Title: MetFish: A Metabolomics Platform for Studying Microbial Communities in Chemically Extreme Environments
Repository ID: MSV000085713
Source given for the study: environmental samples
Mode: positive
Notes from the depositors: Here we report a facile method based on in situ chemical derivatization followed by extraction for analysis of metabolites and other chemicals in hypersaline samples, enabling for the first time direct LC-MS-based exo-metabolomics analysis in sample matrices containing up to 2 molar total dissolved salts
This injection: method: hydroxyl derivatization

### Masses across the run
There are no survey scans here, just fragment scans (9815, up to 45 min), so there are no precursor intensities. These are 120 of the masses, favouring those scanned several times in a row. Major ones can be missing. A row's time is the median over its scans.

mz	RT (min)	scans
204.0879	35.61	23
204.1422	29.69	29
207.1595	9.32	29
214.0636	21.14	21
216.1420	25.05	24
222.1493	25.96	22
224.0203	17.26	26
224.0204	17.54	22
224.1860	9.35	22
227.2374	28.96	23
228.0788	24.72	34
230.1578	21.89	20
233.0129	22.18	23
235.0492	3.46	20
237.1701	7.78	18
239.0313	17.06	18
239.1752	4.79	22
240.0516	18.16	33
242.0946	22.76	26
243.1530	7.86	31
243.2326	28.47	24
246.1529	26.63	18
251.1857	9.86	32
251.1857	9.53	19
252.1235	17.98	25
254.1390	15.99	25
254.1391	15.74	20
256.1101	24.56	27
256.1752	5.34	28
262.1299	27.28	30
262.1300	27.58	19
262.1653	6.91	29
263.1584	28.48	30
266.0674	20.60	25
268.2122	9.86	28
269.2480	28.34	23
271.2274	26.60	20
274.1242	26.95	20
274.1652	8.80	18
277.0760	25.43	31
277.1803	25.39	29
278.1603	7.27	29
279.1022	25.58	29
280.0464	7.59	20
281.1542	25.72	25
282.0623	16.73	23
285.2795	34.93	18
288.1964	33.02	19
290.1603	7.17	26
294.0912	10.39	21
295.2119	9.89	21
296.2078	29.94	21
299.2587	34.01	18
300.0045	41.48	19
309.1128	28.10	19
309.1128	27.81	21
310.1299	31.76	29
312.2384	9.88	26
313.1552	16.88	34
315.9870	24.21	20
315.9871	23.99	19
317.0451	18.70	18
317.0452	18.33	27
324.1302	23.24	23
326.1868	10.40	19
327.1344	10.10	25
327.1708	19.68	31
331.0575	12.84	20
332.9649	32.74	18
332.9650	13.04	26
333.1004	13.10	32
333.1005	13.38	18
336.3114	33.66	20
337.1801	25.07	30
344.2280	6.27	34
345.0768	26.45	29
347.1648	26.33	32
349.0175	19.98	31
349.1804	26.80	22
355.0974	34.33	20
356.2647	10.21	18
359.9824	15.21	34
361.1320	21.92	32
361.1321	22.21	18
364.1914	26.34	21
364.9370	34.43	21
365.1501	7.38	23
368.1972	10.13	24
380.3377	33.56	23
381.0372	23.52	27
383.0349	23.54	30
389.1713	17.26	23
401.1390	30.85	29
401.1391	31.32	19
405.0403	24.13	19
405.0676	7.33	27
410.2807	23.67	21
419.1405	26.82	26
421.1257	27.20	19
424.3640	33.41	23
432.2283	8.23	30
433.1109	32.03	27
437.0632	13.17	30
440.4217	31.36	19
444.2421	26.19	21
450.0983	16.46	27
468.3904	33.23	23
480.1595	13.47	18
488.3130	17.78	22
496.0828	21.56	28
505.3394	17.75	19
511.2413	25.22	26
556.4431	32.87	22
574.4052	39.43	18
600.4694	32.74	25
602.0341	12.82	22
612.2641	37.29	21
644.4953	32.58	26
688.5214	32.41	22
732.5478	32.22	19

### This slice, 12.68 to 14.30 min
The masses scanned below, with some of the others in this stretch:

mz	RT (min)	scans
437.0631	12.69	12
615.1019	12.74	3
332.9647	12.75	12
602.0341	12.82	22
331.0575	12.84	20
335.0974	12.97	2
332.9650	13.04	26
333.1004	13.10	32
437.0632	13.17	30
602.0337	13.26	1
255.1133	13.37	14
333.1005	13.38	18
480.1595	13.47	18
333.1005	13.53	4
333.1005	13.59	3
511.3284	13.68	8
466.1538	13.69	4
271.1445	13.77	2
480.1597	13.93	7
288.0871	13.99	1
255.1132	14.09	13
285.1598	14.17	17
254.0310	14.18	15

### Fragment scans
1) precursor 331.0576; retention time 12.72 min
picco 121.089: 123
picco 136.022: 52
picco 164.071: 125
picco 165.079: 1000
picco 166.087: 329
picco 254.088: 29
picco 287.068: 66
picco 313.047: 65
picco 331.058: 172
Tentative composition C16H15N2O2S2+. Confidence 0.51.

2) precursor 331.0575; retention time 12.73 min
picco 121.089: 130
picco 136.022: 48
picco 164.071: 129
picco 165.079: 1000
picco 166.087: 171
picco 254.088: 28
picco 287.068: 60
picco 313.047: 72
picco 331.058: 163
Tentative composition C16H15N2O2S2+. Confidence 0.51.

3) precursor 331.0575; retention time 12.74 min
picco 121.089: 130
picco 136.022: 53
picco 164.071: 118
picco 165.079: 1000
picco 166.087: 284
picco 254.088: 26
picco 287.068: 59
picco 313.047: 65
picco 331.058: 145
Tentative composition C16H15N2O2S2+. Confidence 0.51.

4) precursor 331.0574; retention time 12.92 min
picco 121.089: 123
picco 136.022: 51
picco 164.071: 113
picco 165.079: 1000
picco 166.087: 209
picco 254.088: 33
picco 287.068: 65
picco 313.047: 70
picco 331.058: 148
Tentative composition C16H15N2O2S2+. Confidence 0.51.

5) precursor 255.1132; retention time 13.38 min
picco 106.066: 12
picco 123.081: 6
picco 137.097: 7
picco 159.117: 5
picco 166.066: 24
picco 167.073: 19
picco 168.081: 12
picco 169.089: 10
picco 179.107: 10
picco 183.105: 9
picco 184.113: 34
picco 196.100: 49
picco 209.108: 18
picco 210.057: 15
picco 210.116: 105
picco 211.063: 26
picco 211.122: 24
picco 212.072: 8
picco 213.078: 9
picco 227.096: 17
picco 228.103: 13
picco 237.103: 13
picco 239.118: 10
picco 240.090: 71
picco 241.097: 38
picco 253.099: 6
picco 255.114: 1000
The ion is C15H15N2O2+. Confidence 1.00.
Chance of each structure for C15H14N2O2 [M+H]+: C[N+](C)=C1C=CC(=Nc2ccc(C(=O)[O-])cc2)C=C1 (in silico), p=0.09; C[N+](C)=C1C=CC(=Nc2cccc(C(=O)[O-])c2)C=C1 (in silico), p=0.05; something else, p=0.86

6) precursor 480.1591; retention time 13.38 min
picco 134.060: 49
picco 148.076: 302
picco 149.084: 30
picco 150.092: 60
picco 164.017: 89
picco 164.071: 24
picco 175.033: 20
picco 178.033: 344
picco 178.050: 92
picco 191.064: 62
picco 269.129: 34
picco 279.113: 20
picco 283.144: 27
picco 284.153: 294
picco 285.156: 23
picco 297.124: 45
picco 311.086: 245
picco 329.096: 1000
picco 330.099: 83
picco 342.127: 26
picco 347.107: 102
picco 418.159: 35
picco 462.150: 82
Tentative composition C25H26N3O5S+. Confidence 0.55.

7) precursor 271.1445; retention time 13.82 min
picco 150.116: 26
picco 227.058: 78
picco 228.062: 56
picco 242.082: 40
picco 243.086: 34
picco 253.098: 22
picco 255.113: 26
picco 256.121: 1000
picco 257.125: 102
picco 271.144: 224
Ion C16H19N2O2+, likely [M+H]+ of C16H18N2O2; structure open. Confidence 0.81.
Chance of each structure for C16H18N2O2 [M+H]+: CN(C)c1ccc(N(C)c2ccc(C(=O)O)cc2)cc1 (in silico), p=0.12; something else, p=0.88

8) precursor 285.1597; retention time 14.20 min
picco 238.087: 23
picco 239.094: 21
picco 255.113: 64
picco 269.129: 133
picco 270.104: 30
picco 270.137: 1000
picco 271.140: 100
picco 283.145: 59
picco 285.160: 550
Not annotated.

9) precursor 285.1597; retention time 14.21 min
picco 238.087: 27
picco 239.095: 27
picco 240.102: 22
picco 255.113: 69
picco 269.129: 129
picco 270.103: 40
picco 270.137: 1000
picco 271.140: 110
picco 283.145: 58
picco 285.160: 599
Formula candidates: C13H27NaO3P+, score 0.10.

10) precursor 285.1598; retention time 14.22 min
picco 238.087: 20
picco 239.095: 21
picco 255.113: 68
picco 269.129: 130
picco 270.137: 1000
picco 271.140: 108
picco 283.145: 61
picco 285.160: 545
Tentative composition C17H21N2O2+. A better scan would help confirm this.

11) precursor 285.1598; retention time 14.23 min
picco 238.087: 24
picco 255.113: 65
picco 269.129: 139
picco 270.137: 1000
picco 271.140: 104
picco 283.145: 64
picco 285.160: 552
No annotation.

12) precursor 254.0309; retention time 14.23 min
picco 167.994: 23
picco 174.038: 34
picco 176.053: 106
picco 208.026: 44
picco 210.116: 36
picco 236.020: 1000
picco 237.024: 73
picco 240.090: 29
Ion C11H12NO2S2+, likely [M+H]+ of C11H11NO2S2; structure open. Confidence 0.99.
Chance of each structure for C11H11NO2S2 [M+H]+: 4-(1,3-benzothiazol-2-ylsulfanyl)butanoic acid, O=C(O)CCCSc1nc2ccccc2s1, p=0.23; O=C(O)CCCn1c(=S)sc2ccccc21 (in silico), p=0.10; 4-(2-sulfanylidene-3H-1,3-benzothiazol-5-yl)butanoic acid, O=C(O)CCCc1ccc2sc(=S)[nH]c2c1, p=0.06; something else, p=0.61

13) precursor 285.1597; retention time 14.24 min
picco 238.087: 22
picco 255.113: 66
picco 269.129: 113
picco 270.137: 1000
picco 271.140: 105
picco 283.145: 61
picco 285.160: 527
Tentative composition C17H21N2O2+. A better scan would help confirm this.

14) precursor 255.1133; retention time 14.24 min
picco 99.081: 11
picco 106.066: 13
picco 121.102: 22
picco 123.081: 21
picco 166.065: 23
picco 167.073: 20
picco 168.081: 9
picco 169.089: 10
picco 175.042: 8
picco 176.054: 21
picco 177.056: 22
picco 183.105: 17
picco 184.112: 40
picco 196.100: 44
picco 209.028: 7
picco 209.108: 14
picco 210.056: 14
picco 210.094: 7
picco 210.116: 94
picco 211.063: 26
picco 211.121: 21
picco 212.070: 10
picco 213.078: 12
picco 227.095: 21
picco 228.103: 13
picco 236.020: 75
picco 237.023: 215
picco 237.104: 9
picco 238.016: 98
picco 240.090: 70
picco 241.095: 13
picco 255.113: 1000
The ion is C15H15N2O2+. A better scan would help confirm this.

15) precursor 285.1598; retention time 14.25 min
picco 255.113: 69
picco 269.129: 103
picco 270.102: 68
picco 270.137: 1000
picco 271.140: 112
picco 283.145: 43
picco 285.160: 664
Tentative composition C17H21N2O2+. A better scan would help confirm this.

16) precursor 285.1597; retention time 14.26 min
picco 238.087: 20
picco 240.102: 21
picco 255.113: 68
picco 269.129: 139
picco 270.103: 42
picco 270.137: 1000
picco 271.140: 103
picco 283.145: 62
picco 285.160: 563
Tentative composition C17H21N2O2+. A better scan would help confirm this.

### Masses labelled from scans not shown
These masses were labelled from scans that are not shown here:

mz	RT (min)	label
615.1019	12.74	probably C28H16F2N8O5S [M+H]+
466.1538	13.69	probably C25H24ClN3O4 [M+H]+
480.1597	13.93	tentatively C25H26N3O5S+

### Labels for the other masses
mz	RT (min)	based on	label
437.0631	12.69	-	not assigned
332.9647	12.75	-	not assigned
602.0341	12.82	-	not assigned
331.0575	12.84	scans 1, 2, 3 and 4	tentatively C16H15N2O2S2+
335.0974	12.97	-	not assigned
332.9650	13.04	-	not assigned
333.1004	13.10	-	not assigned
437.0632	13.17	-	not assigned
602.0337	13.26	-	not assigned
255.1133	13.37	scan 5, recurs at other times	C15H15N2O2+ (perhaps background, or a peak's tail)
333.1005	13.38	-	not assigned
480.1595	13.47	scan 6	tentatively C25H26N3O5S+
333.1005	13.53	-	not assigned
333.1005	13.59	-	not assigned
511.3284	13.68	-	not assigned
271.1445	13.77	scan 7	probably C16H18N2O2 [M+H]+
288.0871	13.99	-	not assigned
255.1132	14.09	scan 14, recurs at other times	probably C15H15N2O2+ (perhaps background, or a peak's tail)
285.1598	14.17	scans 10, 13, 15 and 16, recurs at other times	tentatively C17H21N2O2+ (perhaps background, or a peak's tail)
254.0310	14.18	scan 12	probably C11H11NO2S2 [M+H]+